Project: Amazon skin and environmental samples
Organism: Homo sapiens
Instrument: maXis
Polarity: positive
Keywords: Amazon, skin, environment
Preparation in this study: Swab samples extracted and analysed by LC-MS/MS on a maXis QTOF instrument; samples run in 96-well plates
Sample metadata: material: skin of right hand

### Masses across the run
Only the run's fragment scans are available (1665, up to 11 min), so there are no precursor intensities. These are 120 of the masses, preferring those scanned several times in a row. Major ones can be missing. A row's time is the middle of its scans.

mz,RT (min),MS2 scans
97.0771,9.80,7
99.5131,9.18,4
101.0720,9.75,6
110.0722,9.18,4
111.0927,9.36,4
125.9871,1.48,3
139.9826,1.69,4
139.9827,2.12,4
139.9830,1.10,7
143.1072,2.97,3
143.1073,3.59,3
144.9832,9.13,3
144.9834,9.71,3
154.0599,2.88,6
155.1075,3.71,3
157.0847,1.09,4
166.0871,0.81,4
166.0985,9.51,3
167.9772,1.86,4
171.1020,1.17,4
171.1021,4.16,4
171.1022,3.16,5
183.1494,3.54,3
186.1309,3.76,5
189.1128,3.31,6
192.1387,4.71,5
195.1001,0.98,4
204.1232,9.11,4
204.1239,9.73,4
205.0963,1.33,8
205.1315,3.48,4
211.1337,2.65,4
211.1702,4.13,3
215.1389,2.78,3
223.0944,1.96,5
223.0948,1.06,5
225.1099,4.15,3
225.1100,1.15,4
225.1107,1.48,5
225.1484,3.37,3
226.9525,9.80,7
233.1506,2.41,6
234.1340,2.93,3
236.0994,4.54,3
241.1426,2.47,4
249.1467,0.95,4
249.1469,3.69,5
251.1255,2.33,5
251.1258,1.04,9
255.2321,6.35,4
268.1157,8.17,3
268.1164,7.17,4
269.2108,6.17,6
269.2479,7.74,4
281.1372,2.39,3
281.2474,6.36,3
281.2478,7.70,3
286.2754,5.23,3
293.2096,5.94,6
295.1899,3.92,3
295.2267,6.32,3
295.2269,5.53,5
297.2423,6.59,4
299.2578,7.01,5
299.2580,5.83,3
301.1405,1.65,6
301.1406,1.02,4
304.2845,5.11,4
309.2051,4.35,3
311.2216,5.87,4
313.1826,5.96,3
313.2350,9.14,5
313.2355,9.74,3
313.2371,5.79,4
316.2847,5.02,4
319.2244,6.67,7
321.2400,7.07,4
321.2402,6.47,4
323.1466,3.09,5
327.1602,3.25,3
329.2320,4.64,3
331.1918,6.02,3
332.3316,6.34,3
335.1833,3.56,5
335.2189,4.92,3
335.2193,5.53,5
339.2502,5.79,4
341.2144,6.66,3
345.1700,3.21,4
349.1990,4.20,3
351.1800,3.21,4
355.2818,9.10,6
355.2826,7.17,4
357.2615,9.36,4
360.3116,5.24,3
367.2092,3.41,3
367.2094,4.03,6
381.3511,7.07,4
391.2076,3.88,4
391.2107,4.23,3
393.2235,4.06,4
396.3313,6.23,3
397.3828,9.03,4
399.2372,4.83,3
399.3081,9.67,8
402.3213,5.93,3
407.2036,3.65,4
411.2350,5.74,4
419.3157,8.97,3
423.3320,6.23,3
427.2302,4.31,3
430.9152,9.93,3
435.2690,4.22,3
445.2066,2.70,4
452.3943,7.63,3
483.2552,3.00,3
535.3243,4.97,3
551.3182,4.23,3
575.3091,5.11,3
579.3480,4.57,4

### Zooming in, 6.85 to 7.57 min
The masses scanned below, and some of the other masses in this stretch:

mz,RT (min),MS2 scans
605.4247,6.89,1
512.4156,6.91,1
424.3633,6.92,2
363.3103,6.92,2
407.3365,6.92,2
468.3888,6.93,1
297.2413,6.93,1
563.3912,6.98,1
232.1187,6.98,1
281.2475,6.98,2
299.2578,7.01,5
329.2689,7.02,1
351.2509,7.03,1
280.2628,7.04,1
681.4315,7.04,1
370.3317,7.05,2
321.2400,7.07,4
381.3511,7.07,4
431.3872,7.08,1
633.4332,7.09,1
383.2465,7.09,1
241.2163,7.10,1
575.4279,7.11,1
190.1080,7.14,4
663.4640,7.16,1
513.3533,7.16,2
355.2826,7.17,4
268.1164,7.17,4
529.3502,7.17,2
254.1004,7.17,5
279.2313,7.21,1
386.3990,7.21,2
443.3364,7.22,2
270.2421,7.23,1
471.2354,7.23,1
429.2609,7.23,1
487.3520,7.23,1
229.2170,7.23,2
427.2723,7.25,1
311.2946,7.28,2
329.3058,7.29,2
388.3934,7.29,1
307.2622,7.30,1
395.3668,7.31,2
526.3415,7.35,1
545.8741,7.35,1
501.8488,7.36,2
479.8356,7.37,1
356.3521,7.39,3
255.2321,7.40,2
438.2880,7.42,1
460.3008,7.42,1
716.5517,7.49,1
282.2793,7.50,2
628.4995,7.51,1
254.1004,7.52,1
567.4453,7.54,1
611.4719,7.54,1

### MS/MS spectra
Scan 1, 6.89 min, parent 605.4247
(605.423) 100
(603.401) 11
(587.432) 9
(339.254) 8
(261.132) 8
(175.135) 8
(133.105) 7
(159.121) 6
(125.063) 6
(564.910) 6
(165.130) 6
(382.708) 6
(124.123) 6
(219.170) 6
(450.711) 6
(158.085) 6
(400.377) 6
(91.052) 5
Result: Composition C30H62NaO10+; not identified further. This ion alone may not settle the call.

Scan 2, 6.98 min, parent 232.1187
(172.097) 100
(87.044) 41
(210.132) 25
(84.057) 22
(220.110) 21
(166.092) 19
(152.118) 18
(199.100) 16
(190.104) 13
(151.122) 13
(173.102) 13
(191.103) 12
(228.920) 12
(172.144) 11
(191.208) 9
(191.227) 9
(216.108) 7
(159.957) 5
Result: Ion formula probably C10H18NO5+.

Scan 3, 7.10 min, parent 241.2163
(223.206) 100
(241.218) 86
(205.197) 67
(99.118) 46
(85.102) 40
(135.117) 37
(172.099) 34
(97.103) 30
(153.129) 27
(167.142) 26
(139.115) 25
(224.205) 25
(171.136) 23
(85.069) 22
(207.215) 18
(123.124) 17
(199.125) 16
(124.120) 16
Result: Neutral losses: H2O to 223.206. Low-mass fragments fit 85.102 C6H13+.

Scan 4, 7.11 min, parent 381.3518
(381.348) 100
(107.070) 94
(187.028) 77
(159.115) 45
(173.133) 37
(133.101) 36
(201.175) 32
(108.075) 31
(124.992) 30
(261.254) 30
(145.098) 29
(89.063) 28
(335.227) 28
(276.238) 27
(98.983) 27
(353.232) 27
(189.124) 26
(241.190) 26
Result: Low-mass fragments fit 173.133 C13H17+, 133.101 C10H13+, 107.070 C4H11O3+.

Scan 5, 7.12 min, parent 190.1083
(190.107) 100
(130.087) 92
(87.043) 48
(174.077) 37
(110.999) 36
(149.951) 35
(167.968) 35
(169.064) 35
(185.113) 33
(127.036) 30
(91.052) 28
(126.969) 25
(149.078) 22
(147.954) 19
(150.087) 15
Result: Ion formula probably C8H16NO4+.

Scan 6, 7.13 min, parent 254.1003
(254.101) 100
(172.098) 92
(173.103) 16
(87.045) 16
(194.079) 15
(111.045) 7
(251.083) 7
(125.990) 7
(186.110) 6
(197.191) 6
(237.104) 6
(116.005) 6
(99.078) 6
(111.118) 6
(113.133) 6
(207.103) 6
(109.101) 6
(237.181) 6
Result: Ion formula probably C10H17NNaO5+. Estimated probability 0.57. Class: Carboxylic acids and derivatives.
Ranked candidates for C10H17NO5 [M+Na]+: 0.38 2-[acetyl(2-acetyloxyethyl)amino]ethyl acetate, CC(=O)OCCN(CCOC(C)=O)C(C)=O; 0.62 none of these
Peak assignments: 87.045 = C4H7O2+; 109.101 = C8H13+; 111.045 = C6H7O2+; 113.133 = C8H17+; 172.098 = C8H14NO3+ (loss of C2H3NaO2); 194.079 = C8H13NNaO3+ (loss of C2H4O2); 254.101 = C10H17NNaO5+ (precursor)

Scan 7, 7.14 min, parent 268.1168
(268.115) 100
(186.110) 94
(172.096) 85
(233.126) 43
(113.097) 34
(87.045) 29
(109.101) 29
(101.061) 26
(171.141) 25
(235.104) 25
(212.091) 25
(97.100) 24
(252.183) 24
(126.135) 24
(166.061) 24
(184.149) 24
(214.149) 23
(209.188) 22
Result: Low-mass fragments fit 113.097 C7H13O+, 109.101 C8H13+, 97.100 C7H13+, 87.045 C4H7O2+.

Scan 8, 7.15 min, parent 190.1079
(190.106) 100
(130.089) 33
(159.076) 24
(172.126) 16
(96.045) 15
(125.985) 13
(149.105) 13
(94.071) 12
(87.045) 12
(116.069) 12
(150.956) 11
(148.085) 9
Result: Ion formula probably C8H16NO4+. A better scan would help confirm this.

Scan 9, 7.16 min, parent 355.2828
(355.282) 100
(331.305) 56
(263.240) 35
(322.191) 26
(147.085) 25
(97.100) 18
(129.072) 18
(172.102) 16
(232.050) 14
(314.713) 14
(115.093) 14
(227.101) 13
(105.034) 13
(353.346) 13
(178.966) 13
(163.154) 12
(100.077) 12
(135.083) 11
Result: Composition C21H39O4+; not identified further. A better scan would help confirm this. Some main peaks are unassigned, so the spectrum may be mixed.

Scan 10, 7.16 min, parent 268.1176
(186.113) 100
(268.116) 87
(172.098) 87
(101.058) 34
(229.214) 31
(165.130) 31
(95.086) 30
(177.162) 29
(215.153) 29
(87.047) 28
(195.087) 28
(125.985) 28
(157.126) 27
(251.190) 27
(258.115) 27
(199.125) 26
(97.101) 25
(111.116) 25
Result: Low-mass fragments fit 172.098 C8H14NO3+, 111.116 C8H15+, 97.101 C7H13+, 95.086 C7H11+.

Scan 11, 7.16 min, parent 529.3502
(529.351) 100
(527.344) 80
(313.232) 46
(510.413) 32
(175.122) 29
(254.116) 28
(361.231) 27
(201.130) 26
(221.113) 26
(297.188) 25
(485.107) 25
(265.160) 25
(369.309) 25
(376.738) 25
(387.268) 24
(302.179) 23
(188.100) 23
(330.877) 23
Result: Ion formula probably C32H49O6+. A better scan would help confirm this. Some main peaks are unassigned, so the spectrum may be mixed.

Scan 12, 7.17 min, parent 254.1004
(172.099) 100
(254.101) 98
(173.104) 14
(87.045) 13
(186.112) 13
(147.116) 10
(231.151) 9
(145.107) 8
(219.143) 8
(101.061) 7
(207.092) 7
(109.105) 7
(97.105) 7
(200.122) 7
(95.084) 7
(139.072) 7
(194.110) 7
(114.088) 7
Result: Ion formula probably C10H17NNaO5+.

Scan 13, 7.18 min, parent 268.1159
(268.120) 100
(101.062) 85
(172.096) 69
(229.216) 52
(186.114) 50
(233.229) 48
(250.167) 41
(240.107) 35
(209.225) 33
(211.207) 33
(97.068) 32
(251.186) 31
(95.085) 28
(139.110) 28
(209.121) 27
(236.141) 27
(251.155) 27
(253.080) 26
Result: Low-mass fragments fit 95.085 C7H11+.

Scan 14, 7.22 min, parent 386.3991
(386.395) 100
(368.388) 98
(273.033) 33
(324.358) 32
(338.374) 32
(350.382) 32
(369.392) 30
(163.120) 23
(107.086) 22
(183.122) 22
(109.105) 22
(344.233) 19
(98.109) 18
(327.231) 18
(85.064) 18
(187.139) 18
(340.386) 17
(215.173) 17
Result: Neutral losses: H2O to 368.388. Low-mass fragments fit 107.086 C8H11+.

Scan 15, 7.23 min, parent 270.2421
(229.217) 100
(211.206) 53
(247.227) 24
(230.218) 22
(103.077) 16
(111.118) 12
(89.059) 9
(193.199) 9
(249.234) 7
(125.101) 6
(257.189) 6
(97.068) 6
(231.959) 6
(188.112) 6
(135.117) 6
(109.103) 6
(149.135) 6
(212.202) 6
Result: Ion formula probably C16H32NO2+. This ion alone may not settle the call. Estimated probability 0.53.
Peak assignments: 111.118 = C8H15+; 135.117 = C10H15+; 211.206 = C14H27O+ (loss of C2H5NO); 212.202 = C13H26NO+ (loss of C3H6O); 229.217 = C14H29O2+ (loss of C2H3N)

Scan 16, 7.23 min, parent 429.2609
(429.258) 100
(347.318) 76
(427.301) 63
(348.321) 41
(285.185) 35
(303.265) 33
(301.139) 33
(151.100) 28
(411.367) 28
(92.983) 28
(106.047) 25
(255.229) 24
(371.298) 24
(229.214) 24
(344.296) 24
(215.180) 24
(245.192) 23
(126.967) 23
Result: No confident match or formula.

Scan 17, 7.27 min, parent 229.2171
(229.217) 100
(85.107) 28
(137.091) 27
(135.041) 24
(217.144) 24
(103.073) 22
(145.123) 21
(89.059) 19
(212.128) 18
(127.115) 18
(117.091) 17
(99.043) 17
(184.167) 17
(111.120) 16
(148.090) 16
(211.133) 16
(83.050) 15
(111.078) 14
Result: Composition C14H29O2+; not identified further. A better scan would help confirm this. Some main peaks are unassigned, so the spectrum may be mixed.

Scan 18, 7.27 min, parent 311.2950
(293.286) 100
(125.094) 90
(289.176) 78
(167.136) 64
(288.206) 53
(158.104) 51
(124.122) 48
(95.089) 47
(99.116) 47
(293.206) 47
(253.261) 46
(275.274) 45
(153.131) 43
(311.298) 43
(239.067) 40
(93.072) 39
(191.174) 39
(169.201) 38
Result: Composition C20H39O2+; not identified further. Some main peaks are unassigned, so the spectrum may be mixed.

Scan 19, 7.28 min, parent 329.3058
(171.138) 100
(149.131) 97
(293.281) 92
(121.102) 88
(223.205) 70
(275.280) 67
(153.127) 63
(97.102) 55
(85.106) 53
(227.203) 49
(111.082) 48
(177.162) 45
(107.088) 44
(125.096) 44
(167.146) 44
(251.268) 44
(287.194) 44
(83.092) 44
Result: Ion formula probably C20H41O3+. Some main peaks are unassigned, so the spectrum may be mixed.

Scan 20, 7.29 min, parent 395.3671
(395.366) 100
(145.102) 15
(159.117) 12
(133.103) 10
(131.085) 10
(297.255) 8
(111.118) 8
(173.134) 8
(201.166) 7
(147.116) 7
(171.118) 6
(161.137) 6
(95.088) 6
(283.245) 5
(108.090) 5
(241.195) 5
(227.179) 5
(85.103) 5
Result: Ion formula probably C29H47+.

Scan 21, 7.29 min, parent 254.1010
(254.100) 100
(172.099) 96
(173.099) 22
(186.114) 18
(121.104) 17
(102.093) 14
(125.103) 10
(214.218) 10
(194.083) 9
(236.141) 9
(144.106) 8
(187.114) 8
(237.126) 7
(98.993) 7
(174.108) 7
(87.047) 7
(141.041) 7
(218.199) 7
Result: Ion formula probably C10H17NNaO5+. A better scan would help confirm this. Some main peaks are unassigned, so the spectrum may be mixed.

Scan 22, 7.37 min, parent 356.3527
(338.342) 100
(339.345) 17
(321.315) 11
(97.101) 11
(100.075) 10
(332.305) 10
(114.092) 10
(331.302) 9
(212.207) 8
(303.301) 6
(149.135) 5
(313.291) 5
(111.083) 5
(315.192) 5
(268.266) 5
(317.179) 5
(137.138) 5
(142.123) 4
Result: C22H46NO2+; most likely C22H45NO2 as [M+H]+. No structure assigned. Estimated probability 0.81.
Peak assignments: 97.101 = C7H13+; 100.075 = C5H10NO+; 114.092 = C6H12NO+; 142.123 = C8H16NO+; 321.315 = C22H41O+ (loss of H2O + NH3); 338.342 = C22H44NO+ (loss of H2O)

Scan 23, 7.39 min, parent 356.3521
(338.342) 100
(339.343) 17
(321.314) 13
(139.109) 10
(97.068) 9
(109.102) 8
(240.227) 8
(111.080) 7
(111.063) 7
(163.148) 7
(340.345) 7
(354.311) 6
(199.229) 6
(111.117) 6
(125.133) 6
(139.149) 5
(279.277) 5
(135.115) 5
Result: C22H46NO2+; most likely C22H45NO2 as [M+H]+. No structure assigned. Estimated probability 0.80.
Peak assignments: 109.102 = C8H13+; 111.080 = C7H11O+; 111.117 = C8H15+; 125.133 = C9H17+; 163.148 = C12H19+; 321.314 = C22H41O+ (loss of H2O + NH3); 338.342 = C22H44NO+ (loss of H2O)

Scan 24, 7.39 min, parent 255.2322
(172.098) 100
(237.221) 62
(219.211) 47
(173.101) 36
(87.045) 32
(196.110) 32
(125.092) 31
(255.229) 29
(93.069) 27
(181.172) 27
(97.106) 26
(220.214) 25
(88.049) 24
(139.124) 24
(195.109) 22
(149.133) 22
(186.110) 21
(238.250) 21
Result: Neutral losses: H2O to 237.221, 2 H2O to 219.211. Low-mass fragments fit 87.045 C4H7O2+.

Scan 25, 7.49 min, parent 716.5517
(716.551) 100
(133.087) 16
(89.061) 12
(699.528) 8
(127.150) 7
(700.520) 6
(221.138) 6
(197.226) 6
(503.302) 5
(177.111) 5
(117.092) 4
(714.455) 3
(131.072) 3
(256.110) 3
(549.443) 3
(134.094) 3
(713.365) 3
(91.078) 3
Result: Ion formula probably C36H78NO12+.

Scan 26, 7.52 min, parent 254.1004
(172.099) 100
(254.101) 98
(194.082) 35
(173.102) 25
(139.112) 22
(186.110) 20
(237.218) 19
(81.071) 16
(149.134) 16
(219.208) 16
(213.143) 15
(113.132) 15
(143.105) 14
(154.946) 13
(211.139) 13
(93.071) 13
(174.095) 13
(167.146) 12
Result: Ion formula probably C10H17NNaO5+. A better scan would help confirm this. Some main peaks are unassigned, so the spectrum may be mixed.

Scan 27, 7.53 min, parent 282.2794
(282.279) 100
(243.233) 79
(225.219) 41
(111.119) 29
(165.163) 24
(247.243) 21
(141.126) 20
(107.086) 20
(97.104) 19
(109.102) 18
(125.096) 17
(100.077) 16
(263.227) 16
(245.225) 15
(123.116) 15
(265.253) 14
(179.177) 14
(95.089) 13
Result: Ion formula probably C18H36NO+.

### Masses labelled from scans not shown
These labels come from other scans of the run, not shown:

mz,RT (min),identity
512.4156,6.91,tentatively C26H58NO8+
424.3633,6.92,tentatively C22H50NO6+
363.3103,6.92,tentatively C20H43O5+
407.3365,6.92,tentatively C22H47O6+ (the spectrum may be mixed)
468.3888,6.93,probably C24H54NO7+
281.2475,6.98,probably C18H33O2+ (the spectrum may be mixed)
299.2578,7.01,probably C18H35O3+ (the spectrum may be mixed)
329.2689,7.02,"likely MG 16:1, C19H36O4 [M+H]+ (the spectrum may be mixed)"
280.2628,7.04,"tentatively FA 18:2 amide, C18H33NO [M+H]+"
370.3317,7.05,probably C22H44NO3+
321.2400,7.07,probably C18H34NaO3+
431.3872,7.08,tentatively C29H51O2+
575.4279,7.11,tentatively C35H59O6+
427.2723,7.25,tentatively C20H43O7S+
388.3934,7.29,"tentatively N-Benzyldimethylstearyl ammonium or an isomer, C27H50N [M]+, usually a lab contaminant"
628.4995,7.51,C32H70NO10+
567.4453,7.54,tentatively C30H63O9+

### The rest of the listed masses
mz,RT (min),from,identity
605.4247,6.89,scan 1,probably C30H62NaO10+
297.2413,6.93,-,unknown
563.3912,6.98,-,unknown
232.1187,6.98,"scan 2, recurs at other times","tentatively C10H18NO5+ (perhaps background, or a peak's tail)"
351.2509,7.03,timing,probably [M+Na]+ of the molecule that gives 329.2689 (likely MG 16:1)
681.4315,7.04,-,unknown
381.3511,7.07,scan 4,unknown
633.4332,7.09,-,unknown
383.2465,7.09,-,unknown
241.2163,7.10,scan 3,unknown
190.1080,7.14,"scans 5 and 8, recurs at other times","tentatively C8H16NO4+ (perhaps background, or a peak's tail)"
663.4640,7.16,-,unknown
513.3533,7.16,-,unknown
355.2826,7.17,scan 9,probably C21H39O4+ (the spectrum may be mixed)
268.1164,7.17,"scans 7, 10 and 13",unknown
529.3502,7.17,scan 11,tentatively C32H49O6+ (the spectrum may be mixed)
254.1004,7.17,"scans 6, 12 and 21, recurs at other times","tentatively C10H17NNaO5+ (perhaps background, or a peak's tail)"
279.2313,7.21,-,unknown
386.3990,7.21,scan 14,unknown
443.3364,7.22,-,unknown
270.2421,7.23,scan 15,tentatively C16H32NO2+
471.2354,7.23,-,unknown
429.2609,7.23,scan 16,unknown
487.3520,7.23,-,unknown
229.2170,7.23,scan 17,probably C14H29O2+ (the spectrum may be mixed)
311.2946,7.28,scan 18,probably C20H39O2+ (the spectrum may be mixed)
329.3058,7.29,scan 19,tentatively C20H41O3+ (the spectrum may be mixed)
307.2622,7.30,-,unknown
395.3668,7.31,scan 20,tentatively C29H47+
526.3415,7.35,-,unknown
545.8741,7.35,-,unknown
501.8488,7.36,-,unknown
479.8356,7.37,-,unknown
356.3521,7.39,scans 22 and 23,probably C22H45NO2 [M+H]+
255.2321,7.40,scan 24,unknown
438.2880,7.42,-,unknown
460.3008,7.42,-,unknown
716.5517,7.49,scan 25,tentatively C36H78NO12+
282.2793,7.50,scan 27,tentatively C18H36NO+
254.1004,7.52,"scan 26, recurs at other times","tentatively C10H17NNaO5+ (the spectrum may be mixed) (perhaps background, or a peak's tail)"
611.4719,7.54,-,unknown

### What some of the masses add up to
- At 7.02 min, 2 masses probably come from one molecule, likely MG 16:1 (C19H36O4): 329.2689 [M+H]+ and 351.2509 [M+Na]+.